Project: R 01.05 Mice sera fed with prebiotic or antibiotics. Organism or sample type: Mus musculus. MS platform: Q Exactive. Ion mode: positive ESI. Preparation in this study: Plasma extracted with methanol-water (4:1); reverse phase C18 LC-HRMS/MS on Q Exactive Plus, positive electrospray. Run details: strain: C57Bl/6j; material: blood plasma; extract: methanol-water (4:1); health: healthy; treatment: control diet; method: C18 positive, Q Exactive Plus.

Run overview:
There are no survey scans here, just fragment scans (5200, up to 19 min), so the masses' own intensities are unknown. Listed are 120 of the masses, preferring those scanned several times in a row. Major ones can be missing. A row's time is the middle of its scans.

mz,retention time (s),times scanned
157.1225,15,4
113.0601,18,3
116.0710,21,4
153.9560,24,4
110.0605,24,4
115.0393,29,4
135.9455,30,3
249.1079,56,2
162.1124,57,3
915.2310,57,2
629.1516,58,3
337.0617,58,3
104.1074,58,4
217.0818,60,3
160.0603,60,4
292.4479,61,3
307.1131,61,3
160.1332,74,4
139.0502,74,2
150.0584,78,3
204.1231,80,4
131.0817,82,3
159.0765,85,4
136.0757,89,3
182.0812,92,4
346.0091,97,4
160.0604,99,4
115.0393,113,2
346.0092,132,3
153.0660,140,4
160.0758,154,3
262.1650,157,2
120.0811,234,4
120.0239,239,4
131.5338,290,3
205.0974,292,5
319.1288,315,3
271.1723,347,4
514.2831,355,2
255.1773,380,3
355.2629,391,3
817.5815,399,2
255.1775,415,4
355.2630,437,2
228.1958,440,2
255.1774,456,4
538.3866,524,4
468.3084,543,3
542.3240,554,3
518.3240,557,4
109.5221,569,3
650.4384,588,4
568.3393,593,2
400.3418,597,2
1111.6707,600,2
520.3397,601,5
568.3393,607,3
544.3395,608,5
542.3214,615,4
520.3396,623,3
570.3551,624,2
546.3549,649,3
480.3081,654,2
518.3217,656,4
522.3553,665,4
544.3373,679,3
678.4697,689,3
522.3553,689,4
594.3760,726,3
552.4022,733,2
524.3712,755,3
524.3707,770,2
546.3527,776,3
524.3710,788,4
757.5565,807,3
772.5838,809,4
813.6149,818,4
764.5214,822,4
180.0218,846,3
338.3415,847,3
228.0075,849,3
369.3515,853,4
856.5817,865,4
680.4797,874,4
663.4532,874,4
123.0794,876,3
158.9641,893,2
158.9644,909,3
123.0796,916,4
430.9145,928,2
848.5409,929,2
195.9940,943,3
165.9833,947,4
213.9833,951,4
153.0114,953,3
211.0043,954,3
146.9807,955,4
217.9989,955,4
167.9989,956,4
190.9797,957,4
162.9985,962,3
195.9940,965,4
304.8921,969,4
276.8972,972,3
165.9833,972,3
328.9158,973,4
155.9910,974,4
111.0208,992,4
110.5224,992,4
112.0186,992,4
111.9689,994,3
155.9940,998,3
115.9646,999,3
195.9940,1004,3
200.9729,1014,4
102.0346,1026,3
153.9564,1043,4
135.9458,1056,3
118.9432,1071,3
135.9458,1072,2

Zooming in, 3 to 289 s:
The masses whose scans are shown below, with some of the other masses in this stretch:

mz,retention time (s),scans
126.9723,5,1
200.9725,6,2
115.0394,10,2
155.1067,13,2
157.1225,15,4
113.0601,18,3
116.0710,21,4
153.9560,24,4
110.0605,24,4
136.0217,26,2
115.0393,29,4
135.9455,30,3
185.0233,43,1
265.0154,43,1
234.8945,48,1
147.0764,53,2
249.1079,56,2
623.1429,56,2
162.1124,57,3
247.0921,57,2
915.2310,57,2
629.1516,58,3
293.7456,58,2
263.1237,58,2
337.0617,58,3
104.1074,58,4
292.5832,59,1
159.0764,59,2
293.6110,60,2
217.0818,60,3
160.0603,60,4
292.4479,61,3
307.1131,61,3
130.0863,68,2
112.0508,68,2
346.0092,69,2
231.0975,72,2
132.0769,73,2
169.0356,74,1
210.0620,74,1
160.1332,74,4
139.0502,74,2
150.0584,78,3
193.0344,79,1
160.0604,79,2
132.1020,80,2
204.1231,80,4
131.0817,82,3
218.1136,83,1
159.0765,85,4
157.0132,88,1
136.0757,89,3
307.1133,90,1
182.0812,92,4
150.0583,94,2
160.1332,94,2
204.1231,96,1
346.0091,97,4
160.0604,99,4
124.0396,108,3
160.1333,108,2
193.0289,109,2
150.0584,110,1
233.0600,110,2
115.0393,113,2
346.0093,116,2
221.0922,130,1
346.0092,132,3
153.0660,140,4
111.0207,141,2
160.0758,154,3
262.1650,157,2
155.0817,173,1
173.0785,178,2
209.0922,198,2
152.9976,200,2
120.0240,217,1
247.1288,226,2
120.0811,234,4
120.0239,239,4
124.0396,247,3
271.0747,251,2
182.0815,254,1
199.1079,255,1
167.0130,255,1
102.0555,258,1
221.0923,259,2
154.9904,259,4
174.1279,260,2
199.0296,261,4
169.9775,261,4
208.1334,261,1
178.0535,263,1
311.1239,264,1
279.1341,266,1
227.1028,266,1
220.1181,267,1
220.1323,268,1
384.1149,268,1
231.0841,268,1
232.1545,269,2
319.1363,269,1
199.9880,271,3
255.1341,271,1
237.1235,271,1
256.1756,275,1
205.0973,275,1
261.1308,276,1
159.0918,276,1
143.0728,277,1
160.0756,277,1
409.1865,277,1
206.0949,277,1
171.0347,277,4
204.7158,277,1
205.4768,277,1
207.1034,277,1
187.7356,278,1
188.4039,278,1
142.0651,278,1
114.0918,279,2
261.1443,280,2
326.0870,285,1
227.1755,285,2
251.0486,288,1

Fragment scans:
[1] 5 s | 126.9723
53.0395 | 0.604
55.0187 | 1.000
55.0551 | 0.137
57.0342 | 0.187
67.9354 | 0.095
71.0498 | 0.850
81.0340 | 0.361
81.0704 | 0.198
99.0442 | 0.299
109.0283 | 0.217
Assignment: Formula: undetermined. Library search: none.

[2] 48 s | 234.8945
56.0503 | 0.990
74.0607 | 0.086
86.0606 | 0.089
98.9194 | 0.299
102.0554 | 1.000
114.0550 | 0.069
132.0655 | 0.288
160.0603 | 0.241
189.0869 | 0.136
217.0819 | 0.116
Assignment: Formula: undetermined. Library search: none.

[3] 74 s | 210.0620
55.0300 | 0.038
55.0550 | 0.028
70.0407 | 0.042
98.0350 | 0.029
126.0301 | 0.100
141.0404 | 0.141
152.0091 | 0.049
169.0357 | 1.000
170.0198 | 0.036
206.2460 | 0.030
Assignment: Ion formula probably C7H8N5O3+. Confidence 0.76.
Peak assignments:
  126.0301 = C4H4N3O2+ (loss of C3H4N2O)
  141.0404 = C4H5N4O2+ (loss of C3H3NO)
  169.0357 = C5H5N4O3+ (loss of C2H3N)

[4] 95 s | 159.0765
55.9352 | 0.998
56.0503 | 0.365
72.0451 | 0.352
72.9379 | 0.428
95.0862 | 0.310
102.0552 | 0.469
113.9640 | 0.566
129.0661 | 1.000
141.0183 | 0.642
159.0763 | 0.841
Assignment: Ion formula probably C6H11N2O3+.

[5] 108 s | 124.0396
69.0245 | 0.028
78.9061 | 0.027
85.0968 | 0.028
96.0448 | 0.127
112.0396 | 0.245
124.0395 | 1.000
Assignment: Ion formula C6H6NO2+; adduct and structure open. Confidence 0.95.
Peak assignments:
  96.0448 = C5H6NO+ (loss of CO)
  124.0395 = C6H6NO2+ (precursor)

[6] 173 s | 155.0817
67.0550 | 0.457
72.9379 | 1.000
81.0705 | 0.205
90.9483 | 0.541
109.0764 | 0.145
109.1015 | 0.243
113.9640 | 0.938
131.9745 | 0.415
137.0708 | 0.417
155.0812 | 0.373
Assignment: Ion formula probably C7H11N2O2+. This spectrum alone may not be enough to confirm it. Some main peaks are unassigned, so the spectrum may be mixed.

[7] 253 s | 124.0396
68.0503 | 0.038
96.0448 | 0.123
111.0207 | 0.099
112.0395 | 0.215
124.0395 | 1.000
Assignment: Likely formula C6H5NO2 ([M+H]+, ion C6H6NO2+). Confidence 0.77. Likely class: Pyridines and derivatives.
Peak assignments:
  68.0503 = C4H6N+ (loss of C2O2)
  96.0448 = C5H6NO+ (loss of CO)
  124.0395 = C6H6NO2+ (precursor)
Structure candidates for C6H5NO2 [M+H]+, most likely first:
  0.13 5-hydroxypyridine-2-carbaldehyde, O=Cc1ccc(O)cn1
  0.87 other

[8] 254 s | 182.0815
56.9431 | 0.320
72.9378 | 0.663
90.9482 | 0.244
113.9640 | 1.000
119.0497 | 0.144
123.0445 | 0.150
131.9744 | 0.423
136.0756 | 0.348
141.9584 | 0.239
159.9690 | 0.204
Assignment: Ion formula C9H12NO3+; adduct and structure open. Some main peaks are unassigned, so the spectrum may be mixed.

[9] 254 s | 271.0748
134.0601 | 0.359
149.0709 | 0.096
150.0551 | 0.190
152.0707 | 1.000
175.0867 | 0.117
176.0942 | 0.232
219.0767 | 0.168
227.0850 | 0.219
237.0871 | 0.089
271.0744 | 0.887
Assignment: Tentatively Cc1ncc(CO)c(C2NC(C(=O)O)CS2)c1O (C11H14N2O4S, [M+H]+). Confidence 0.56. Likely class: Carboxylic acids and derivatives.
Peak assignments:
  134.0601 = C8H8NO+
  149.0709 = C8H9N2O+
  150.0551 = C8H8NO2+
  152.0707 = C8H10NO2+
  175.0867 = C10H11N2O+ (loss of CH4O3S)
  176.0942 = C10H12N2O+•
  219.0767 = C11H11N2O3+
  227.0850 = C10H15N2O2S+ (loss of CO2)
  237.0871 = C11H13N2O4+ (loss of H2S)
  271.0744 = C11H15N2O4S+ (precursor)
Structure candidates for C11H14N2O4S [M+H]+, most likely first:
  0.56 Cc1ncc(CO)c(C2NC(C(=O)O)CS2)c1O
  0.07 Cc1ncc(CO)c(C=NC(CS)C(=O)O)c1O (in silico)
  0.37 other

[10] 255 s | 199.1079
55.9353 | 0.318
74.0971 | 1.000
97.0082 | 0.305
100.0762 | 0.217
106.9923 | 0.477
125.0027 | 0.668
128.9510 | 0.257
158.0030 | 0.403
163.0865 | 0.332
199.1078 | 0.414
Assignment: Ion formula probably C9H15N2O3+. This ion alone may not settle the call. Some main peaks are unassigned, so the spectrum may be mixed.

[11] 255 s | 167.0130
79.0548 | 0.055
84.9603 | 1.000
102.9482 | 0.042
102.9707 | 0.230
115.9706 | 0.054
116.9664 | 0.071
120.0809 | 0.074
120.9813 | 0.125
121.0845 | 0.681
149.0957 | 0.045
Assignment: Likely inorganic or metal-containing ion. This scan alone may not settle the call. Confidence 0.78.

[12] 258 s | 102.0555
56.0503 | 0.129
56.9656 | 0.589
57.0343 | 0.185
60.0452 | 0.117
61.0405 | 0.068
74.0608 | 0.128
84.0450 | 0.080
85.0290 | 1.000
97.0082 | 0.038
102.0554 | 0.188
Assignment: Likely formula C4H7NO2 ([M+H]+, ion C4H8NO2+). Confidence 0.74.
Peak assignments:
  56.0503 = C3H6N+ (loss of CH2O2)
  57.0343 = C3H5O+ (loss of CH3NO)
  60.0452 = C2H6NO+ (loss of C2H2O)
  74.0608 = C3H8NO+ (loss of CO)
  84.0450 = C4H6NO+ (loss of H2O)
  85.0290 = C4H5O2+ (loss of NH3)
  102.0554 = C4H8NO2+ (precursor)
Structure candidates for C4H7NO2 [M+H]+, most likely first:
  0.27 Acetoacetamide, CC(=O)CC(N)=O
  0.73 other

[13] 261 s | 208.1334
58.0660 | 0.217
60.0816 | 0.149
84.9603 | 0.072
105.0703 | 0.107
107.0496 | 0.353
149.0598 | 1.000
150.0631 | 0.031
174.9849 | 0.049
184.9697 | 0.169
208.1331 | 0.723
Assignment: Ion formula C12H18NO2+; adduct and structure open. This scan alone may not settle the call. Confidence 0.97.
Peak assignments:
  58.0660 = C3H8N+
  60.0816 = C3H10N+
  105.0703 = C8H9+
  107.0496 = C7H7O+
  149.0598 = C9H9O2+ (loss of C3H9N)
  208.1331 = C12H18NO2+ (precursor)

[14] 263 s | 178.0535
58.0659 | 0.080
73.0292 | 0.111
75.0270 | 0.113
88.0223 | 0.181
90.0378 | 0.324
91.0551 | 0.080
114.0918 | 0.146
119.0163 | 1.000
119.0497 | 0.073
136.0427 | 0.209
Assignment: Likely formula C6H11NO3S ([M+H]+, ion C6H12NO3S+). Confidence 0.99.
Peak assignments:
  58.0659 = C3H8N+
  73.0292 = C3H5O2+
  75.0270 = C3H7S+
  88.0223 = C3H6NS+ (loss of C3H6O3)
  90.0378 = C3H8NS+ (loss of C3H4O3)
  114.0918 = C6H12NO+ (loss of O2S)
  119.0163 = C4H7O2S+ (loss of C2H5NO)
  136.0427 = C4H10NO2S+ (loss of C2H2O)
Structure candidates for C6H11NO3S [M+H]+, most likely first:
  0.38 N-Acetyl-S-methyl-cysteine, CSCC(NC(C)=O)C(=O)O
  0.62 other

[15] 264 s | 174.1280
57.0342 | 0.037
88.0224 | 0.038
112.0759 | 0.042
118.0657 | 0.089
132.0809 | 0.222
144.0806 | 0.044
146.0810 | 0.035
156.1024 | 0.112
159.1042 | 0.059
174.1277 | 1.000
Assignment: Likely formula C12H15N ([M+H]+, ion C12H16N+). Confidence 0.87.
Peak assignments:
  118.0657 = C8H8N+ (loss of C4H8)
  132.0809 = C9H10N+ (loss of C3H6)
  144.0806 = C10H10N+ (loss of C2H6)
  159.1042 = C11H13N+•
  174.1277 = C12H16N+ (precursor)
Structure candidates for C12H15N [M+H]+, most likely first:
  0.23 2,2,4-Trimethyl-1,2-dihydroquinoline, CC1=CC(C)(C)Nc2ccccc21
  0.03 CC1Cc2cccc3c2N1C(C)C3
  0.74 other

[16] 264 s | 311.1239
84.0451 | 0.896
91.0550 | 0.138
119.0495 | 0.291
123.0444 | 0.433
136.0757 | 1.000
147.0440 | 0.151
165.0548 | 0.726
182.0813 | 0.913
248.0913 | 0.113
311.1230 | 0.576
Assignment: Putatively Glutamyltyrosine (C14H18N2O6, [M+H]+): NC(CCC(=O)NC(Cc1ccc(O)cc1)C(=O)O)C(=O)O.
Peak assignments:
  84.0451 = C4H6NO+
  91.0550 = C7H7+ benzyl/tropylium
  119.0495 = C8H7O+
  123.0444 = C7H7O2+
  136.0757 = C8H10NO+ tyrosine immonium
  147.0440 = C9H7O2+
  165.0548 = C9H9O3+
  182.0813 = C9H12NO3+
  311.1230 = C14H19N2O6+ (precursor)

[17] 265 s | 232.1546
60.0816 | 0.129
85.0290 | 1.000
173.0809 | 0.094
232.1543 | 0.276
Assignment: [M+H]+ of CAR 4:0, C11H21NO4 (rule-based lipid annotation).
Peak assignments:
  60.0816 = C3H10N+
  85.0290 = C4H5O2+
  173.0809 = C8H13O4+ (loss of C3H9N)
  232.1543 = C11H22NO4+ (precursor)

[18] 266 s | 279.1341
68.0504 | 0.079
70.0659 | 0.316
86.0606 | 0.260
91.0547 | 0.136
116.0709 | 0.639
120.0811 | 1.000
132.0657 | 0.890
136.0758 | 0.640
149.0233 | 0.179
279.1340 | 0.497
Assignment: [M+H]+ of C14H18N2O4; probably tyrosyl-proline, NC(Cc1ccc(O)cc1)C(=O)N1CCCC1C(=O)O or a near isomer. Confidence 0.72.
Peak assignments:
  68.0504 = C4H6N+
  70.0659 = C4H8N+
  86.0606 = C4H8NO+
  91.0547 = C7H7+
  116.0709 = C5H10NO2+
  120.0811 = C8H10N+
  132.0657 = C5H10NO3+
  136.0758 = C8H10NO+
  149.0233 = C8H5O3+
  279.1340 = C14H19N2O4+ (precursor)
Structure candidates for C14H18N2O4 [M+H]+, most likely first:
  0.33 tyrosyl-proline, NC(Cc1ccc(O)cc1)C(=O)N1CCCC1C(=O)O
  0.12 NC(Cc1ccccc1)C(=O)N1CC(O)CC1C(=O)O
  0.55 other

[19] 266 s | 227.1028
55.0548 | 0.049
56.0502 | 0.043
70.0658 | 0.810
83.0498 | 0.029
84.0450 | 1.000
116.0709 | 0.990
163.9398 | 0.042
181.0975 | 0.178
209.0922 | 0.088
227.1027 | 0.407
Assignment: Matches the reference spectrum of PyroGlu-Pro. Formula C10H14N2O4, ion [M+H]+, structure O=C1CCC(C(=O)N2CCCC2C(=O)O)N1.
Peak assignments:
  56.0502 = C3H6N+
  70.0658 = C4H8N+ pyrrolinium (proline/pyrrolidine immonium)
  84.0450 = C4H6NO+
  116.0709 = C5H10NO2+
  181.0975 = C9H13N2O2+ (loss of CH2O2)
  209.0922 = C10H13N2O3+ (loss of H2O)
  227.1027 = C10H15N2O4+ (precursor)

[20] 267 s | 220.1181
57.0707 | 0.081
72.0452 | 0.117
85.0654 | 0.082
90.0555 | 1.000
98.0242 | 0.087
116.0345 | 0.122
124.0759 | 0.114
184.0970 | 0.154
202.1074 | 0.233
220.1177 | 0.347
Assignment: Level 2: pantothenic acid | C9H17NO5 | [M+H]+ | CC(C)(CO)C(O)C(=O)NCCC(=O)O.
Peak assignments:
  57.0707 = C4H9+
  72.0452 = C3H6NO+
  85.0654 = C5H9O+
  90.0555 = C3H8NO2+
  98.0242 = C4H4NO2+
  116.0345 = C4H6NO3+
  124.0759 = C7H10NO+
  184.0970 = C9H14NO3+ (loss of 2 H2O)
  202.1074 = C9H16NO4+ (loss of H2O)
  220.1177 = C9H18NO5+ (precursor)

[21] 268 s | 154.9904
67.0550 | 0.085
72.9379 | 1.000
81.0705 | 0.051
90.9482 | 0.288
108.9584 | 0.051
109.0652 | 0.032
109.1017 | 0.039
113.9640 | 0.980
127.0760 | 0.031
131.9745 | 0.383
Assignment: Likely inorganic or metal-containing ion. Confidence 0.80.

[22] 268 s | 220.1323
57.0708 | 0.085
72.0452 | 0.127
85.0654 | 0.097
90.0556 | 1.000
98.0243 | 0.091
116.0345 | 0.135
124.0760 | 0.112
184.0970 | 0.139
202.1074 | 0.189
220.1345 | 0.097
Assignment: Small ions: 124.0760 C7H10NO+, 98.0243 C4H4NO2+, 90.0556 C3H8NO2+, 85.0654 C5H9O+, 72.0452 C3H6NO+. Formula candidates: C13H18NO2+, score 0.26. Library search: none.

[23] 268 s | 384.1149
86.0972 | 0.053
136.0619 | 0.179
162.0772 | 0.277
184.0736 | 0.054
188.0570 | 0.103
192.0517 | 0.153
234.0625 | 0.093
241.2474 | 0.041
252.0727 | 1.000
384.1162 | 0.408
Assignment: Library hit: S-N6-succinyladenosine; C14H17N5O8; [M+H]+; O=C(O)CC(Nc1ncnc2c1ncn2C1OC(CO)C(O)C1O)C(=O)O.
Peak assignments:
  252.0727 = C8H14NO8+
  384.1162 = C14H18N5O8+ (precursor)

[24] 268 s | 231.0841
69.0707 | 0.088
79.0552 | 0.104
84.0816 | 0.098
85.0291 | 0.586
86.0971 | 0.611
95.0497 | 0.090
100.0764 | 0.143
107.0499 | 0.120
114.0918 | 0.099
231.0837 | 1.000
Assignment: Small ions: 107.0499 C7H7O+, 100.0764 C5H10NO+, 95.0497 C6H7O+, 84.0816 C5H10N+, 69.0707 C5H9+. Often a marker: 84.0816 (lysine or pipecolate immonium); isomers are possible. Formula: undetermined. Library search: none.

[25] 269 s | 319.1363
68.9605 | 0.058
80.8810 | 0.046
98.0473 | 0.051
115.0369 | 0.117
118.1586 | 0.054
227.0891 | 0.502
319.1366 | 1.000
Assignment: Ion formula probably C12H24NaO8+. Confidence 0.72.
Peak assignments:
  115.0369 = C3H8NaO3+
  227.0891 = C9H16NaO5+ (loss of C3H8O3)
  319.1366 = C12H24NaO8+ (precursor)

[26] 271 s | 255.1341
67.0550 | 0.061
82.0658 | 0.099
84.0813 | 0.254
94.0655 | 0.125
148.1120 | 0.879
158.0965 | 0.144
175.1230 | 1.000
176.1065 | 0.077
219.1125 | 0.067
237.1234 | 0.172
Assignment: Likely pyrraline, NC(CCCCn1c(C=O)ccc1CO)C(=O)O (C12H18N2O4, [M+H]+). Confidence 0.70.
Peak assignments:
  67.0550 = C5H7+
  82.0658 = C5H8N+
  84.0813 = C5H10N+
  94.0655 = C6H8N+
  148.1120 = C10H14N+
  158.0965 = C11H12N+
  175.1230 = C11H15N2+ (loss of CH4O4)
  237.1234 = C12H17N2O3+ (loss of H2O)
Structure candidates for C12H18N2O4 [M+H]+, most likely first:
  0.70 pyrraline, NC(CCCCn1c(C=O)ccc1CO)C(=O)O
  0.04 NC(CCCCc1cc(CO)[nH]c1C=O)C(=O)O
  0.26 other

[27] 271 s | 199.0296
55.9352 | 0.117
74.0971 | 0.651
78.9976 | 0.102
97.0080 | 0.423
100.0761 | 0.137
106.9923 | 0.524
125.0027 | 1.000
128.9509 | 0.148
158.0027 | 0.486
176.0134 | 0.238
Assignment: Formula: undetermined. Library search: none.

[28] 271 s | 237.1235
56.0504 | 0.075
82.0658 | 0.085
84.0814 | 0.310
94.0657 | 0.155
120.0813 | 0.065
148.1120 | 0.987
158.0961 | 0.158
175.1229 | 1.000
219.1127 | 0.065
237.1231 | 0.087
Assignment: Appears at about the same time as scan 26, and together they fit one molecule, C12H18N2O4, as [M+H]+ there and [M+H-H2O]+ here. That would make the ion C12H17N2O3+.
Peak assignments:
  56.0504 = C3H6N+
  82.0658 = C5H8N+
  84.0814 = C5H10N+
  94.0657 = C6H8N+
  120.0813 = C8H10N+
  148.1120 = C10H14N+ (loss of C2H3NO3)
  158.0961 = C11H12N+ (loss of CH5NO3)
  175.1229 = C11H15N2+ (loss of CH2O3)
  219.1127 = C12H15N2O2+ (loss of H2O)
  237.1231 = C12H17N2O3+ (precursor)
Structure candidates for C12H18N2O4 [M+H-H2O]+, most likely first:
  0.25 pyrraline, NC(CCCCn1c(C=O)ccc1CO)C(=O)O
  0.75 other

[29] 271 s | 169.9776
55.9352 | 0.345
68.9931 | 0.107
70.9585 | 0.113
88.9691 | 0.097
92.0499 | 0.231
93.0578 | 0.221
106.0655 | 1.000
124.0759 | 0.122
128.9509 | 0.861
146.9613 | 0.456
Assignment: Likely iron adduct ion: FeC4H6N2O2+. Confidence 0.68.

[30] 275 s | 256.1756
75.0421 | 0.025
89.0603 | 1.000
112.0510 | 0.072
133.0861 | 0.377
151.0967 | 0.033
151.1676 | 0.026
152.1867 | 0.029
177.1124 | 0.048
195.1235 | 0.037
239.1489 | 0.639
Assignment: pentaethylene glycol, OCCOCCOCCOCCOCCO; C10H22O6, [M+NH4]+. No standard was run. Confidence 0.91.
Peak assignments:
  89.0603 = C4H9O2+
  133.0861 = C6H13O3+
  177.1124 = C8H17O4+
  239.1489 = C10H23O6+ (loss of NH3)
Structure candidates for C10H22O6 [M+NH4]+, most likely first:
  0.91 pentaethylene glycol, OCCOCCOCCOCCOCCO
  0.09 other

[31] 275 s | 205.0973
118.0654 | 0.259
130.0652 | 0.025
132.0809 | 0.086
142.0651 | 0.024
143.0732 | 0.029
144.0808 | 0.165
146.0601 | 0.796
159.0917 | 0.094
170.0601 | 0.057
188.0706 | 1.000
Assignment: Level 2: Tryptophan | C11H12N2O2 | [M+H]+ | NC(Cc1c[nH]c2ccccc12)C(=O)O The spectrum does not separate it from O=C(O)CNCc1c[nH]c2ccccc12.
Peak assignments:
  118.0654 = C8H8N+ (loss of C3H5NO2)
  130.0652 = C9H8N+ (loss of C2H5NO2)
  132.0809 = C9H10N+ (loss of C2H3NO2)
  142.0651 = C10H8N+ (loss of CH5NO2)
  144.0808 = C10H10N+ (loss of CH3NO2)
  146.0601 = C9H8NO+ (loss of C2H5NO)
  159.0917 = C10H11N2+ (loss of CH2O2)
  170.0601 = C11H8NO+ (loss of H2O + NH3)
  188.0706 = C11H10NO2+ (loss of NH3)

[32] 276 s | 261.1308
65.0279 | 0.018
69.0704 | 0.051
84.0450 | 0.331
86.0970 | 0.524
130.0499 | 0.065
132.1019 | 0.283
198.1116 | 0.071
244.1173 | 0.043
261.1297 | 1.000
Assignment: Elutes with scan 30, and the two masses fit one molecule, C10H22O6, as [M+NH4]+ there and [M+Na]+ here. From this scan alone: Small ions: 86.0970 C5H12N+, 84.0450 C4H6NO+, 69.0704 C5H9+. Often a marker: 86.0970 (leucine or isoleucine immonium), 84.0450 (glutamate or glutamine fragment); isomers are possible. Formula: undetermined. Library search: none.

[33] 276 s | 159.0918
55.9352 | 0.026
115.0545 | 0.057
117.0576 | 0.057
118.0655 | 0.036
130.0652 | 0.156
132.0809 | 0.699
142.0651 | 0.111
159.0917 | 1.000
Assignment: Likely formula C10H10N2 ([M+H]+, ion C10H11N2+). Confidence 0.81.
Peak assignments:
  115.0545 = C9H7+ (loss of CH4N2)
  118.0655 = C8H8N+ (loss of C2H3N)
  130.0652 = C9H8N+ (loss of CH3N)
  132.0809 = C9H10N+ (loss of HCN)
  142.0651 = C10H8N+ (loss of NH3)
  159.0917 = C10H11N2+ (precursor)
Structure candidates for C10H10N2 [M+H]+, most likely first:
  0.15 1,2,3,4-tetrahydropyrrolo[2,3-b]indole, c1ccc2c3c([nH]c2c1)NCC3
  0.85 other

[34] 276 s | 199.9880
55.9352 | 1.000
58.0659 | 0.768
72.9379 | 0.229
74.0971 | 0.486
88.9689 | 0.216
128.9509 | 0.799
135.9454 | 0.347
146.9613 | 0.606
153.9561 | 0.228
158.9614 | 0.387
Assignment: Likely inorganic or metal-containing ion. Confidence 0.80.

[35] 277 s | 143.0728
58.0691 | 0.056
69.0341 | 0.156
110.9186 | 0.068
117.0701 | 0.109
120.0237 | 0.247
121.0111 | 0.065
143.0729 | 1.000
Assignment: Small ions: 69.0341 C4H5O+. Formula: undetermined. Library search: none.

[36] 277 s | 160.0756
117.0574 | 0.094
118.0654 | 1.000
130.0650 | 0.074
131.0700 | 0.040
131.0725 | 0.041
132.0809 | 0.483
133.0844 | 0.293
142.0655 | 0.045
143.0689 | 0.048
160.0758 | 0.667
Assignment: Likely formula C10H9NO ([M+H]+, ion C10H10NO+). Confidence 0.95. Likely class: Indoles and derivatives.
Peak assignments:
  118.0654 = C8H8N+ (loss of C2H2O)
  130.0650 = C9H8N+ (loss of CH2O)
  132.0809 = C9H10N+ (loss of CO)
  142.0655 = C10H8N+ (loss of H2O)
  160.0758 = C10H10NO+ (precursor)
Structure candidates for C10H9NO [M+H]+, most likely first:
  0.29 Indole-3-acetaldehyde, O=CCc1c[nH]c2ccccc12
  0.71 other

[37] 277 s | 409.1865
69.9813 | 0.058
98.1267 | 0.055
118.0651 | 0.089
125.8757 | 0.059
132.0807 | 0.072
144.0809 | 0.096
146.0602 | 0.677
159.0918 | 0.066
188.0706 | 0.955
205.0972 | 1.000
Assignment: Appears at about the same time as scan 31, and together they fit one molecule, C11H12N2O2, as [M+H]+ there and [2M+H]+ here. That would make the ion C22H25N4O4+.
Peak assignments:
  118.0651 = C8H8N+
  132.0807 = C9H10N+
  144.0809 = C10H10N+
  146.0602 = C9H8NO+
  159.0918 = C10H11N2+
  188.0706 = C11H10NO2+
  205.0972 = C11H13N2O2+

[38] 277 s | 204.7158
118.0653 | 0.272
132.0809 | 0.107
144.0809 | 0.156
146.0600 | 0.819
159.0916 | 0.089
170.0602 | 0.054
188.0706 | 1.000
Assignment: Formula: undetermined. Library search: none.

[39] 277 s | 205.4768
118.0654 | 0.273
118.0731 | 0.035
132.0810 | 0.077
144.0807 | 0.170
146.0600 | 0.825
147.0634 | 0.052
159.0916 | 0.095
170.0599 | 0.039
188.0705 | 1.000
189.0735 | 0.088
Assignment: Formula: undetermined. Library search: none.

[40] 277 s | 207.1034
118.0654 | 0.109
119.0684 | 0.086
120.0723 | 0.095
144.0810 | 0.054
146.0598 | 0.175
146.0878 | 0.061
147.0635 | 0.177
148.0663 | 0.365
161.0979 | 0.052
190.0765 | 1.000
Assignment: Ion formula probably C11H13N2O2+. The selected precursor is its M+2 isotope peak.

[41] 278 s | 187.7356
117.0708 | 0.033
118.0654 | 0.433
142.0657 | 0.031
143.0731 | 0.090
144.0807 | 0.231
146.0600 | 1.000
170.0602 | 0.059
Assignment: Formula: undetermined. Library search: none.

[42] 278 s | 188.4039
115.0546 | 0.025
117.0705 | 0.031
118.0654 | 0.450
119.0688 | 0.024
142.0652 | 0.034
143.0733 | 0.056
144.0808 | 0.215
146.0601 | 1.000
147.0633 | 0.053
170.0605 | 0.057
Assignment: Formula: undetermined. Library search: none.

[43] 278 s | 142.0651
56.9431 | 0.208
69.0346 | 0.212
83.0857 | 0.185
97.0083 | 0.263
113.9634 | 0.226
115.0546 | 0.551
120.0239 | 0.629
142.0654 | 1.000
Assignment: Comes out with scan 33, and the two masses fit one molecule, C10H10N2, as [M+H]+ there and [M+H-NH3]+ here. The ion is then C10H8N+.

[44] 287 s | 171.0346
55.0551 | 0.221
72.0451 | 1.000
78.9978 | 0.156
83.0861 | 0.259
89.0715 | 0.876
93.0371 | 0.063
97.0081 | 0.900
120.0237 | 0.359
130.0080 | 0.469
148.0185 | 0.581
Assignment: Small ions: 55.0551 C4H7+. Formula: undetermined. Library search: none.

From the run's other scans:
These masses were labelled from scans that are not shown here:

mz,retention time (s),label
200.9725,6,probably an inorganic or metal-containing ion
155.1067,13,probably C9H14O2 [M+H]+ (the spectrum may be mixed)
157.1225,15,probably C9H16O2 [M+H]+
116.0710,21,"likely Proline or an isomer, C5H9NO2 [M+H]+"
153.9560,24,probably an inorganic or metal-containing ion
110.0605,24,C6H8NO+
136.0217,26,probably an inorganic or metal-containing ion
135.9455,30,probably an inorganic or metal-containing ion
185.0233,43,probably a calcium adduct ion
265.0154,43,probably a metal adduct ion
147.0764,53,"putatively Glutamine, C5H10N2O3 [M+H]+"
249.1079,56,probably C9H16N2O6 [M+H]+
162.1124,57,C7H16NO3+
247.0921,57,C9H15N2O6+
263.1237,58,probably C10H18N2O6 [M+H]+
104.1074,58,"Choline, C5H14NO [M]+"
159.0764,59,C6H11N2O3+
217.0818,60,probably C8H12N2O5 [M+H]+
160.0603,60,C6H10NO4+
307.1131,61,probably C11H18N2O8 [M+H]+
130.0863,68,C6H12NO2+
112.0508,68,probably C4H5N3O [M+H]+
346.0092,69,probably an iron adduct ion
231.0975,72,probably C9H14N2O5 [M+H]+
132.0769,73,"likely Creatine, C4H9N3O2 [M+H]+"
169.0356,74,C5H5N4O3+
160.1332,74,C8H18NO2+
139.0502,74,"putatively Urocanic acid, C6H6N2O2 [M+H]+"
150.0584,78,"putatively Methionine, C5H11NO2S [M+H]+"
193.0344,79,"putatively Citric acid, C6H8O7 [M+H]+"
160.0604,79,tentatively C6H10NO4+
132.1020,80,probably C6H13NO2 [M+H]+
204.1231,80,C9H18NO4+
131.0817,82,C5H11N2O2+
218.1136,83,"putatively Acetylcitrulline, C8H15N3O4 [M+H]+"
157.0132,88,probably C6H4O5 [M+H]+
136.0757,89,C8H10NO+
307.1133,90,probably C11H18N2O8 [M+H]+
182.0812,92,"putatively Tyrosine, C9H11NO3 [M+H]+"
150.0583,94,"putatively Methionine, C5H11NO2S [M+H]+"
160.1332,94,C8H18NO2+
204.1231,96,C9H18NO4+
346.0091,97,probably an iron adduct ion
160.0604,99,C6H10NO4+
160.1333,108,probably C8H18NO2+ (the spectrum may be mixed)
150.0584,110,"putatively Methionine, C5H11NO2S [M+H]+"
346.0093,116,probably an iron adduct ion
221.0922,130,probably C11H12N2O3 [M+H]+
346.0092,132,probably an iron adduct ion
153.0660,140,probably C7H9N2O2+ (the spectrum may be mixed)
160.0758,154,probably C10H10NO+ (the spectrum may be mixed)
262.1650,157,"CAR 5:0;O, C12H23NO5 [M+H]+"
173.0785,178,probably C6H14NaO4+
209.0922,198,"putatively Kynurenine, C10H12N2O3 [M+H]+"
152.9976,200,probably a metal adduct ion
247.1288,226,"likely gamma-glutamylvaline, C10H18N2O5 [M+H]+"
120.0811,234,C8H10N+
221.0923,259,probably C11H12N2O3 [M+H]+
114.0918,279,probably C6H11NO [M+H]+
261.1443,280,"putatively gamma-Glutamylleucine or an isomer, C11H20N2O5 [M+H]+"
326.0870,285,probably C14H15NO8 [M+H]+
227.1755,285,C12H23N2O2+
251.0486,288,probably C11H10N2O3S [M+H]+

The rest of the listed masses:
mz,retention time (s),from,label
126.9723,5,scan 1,not assigned
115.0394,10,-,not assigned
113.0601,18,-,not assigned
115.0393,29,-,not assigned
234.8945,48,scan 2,not assigned
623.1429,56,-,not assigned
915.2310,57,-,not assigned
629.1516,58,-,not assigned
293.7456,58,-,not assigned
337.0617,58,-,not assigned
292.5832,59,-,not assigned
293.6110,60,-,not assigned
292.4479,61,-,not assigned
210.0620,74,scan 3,tentatively C7H8N5O3+
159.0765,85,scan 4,tentatively C6H11N2O3+
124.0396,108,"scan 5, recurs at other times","C6H6NO2+ (perhaps background, or a peak's tail)"
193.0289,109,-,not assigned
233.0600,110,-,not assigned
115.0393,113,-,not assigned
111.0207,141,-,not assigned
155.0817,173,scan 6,tentatively C7H11N2O2+ (the spectrum may be mixed)
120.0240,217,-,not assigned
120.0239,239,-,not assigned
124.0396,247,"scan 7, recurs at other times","probably C6H5NO2 [M+H]+ (perhaps background, or a peak's tail)"
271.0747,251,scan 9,"tentatively Cc1ncc(CO)c(C2NC(C(=O)O)CS2)c1O, C11H14N2O4S [M+H]+"
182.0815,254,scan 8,probably C9H12NO3+ (the spectrum may be mixed)
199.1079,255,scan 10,tentatively C9H15N2O3+ (the spectrum may be mixed)
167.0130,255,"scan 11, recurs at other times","probably an inorganic or metal-containing ion (perhaps background, or a peak's tail)"
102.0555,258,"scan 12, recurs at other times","probably C4H7NO2 [M+H]+ (perhaps background, or a peak's tail)"
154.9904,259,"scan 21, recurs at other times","probably an inorganic or metal-containing ion (perhaps background, or a peak's tail)"
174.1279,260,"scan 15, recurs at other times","probably C12H15N [M+H]+ (perhaps background, or a peak's tail)"
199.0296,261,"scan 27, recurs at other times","not assigned (perhaps background, or a peak's tail)"
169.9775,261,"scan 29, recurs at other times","probably an iron adduct ion (perhaps background, or a peak's tail)"
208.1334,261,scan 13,probably C12H18NO2+
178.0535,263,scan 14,probably C6H11NO3S [M+H]+
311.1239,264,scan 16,"putatively Glutamyltyrosine, C14H18N2O6 [M+H]+"
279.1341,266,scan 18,"likely tyrosyl-proline or an isomer, C14H18N2O4 [M+H]+"
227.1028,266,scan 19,"putatively PyroGlu-Pro, C10H14N2O4 [M+H]+"
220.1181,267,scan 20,"putatively pantothenic acid, C9H17NO5 [M+H]+"
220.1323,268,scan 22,not assigned
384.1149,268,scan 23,"putatively S-N6-succinyladenosine, C14H17N5O8 [M+H]+"
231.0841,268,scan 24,not assigned
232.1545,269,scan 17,"CAR 4:0, C11H21NO4 [M+H]+"
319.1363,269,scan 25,tentatively C12H24NaO8+
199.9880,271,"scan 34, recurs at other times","probably an inorganic or metal-containing ion (perhaps background, or a peak's tail)"
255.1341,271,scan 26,"likely pyrraline, C12H18N2O4 [M+H]+"
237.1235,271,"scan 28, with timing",probably [M+H-H2O]+ of the molecule that gives 255.1341 (likely pyrraline)
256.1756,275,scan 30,"pentaethylene glycol, C10H22O6 [M+NH4]+, usually a lab contaminant"
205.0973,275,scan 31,"putatively Tryptophan or an isomer, C11H12N2O2 [M+H]+"
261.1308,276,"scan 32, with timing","probably [M+Na]+ of the molecule that gives 256.1756 (pentaethylene glycol), usually a lab contaminant"
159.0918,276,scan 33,probably C10H10N2 [M+H]+
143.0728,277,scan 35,not assigned
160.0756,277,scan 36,probably C10H9NO [M+H]+
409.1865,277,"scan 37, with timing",probably [2M+H]+ of the molecule that gives 205.0973 (putatively Tryptophan or an isomer)
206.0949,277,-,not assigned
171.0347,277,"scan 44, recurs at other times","not assigned (perhaps background, or a peak's tail)"
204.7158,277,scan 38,not assigned
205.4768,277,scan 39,not assigned
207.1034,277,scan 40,perhaps an isotope peak of C11H13N2O2+
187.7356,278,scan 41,not assigned
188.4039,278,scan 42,not assigned
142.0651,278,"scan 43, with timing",probably [M+H-NH3]+ of the molecule that gives 159.0918 (C10H10N2)

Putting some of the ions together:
- At 271 s, 2 masses probably come from one molecule, likely pyrraline (C12H18N2O4): 255.1341 [M+H]+ and 237.1235 [M+H-H2O]+.
- At 275 s, 2 masses probably come from one molecule, pentaethylene glycol (C10H22O6), usually a lab contaminant: 256.1756 [M+NH4]+ and 261.1308 [M+Na]+.
- At 275 s, 2 masses probably come from one molecule, putatively Tryptophan or an isomer (C11H12N2O2): 205.0973 [M+H]+ and 409.1865 [2M+H]+.
- At 276 s, 2 masses probably come from one molecule, C10H10N2: 159.0918 [M+H]+ and 142.0651 [M+H-NH3]+.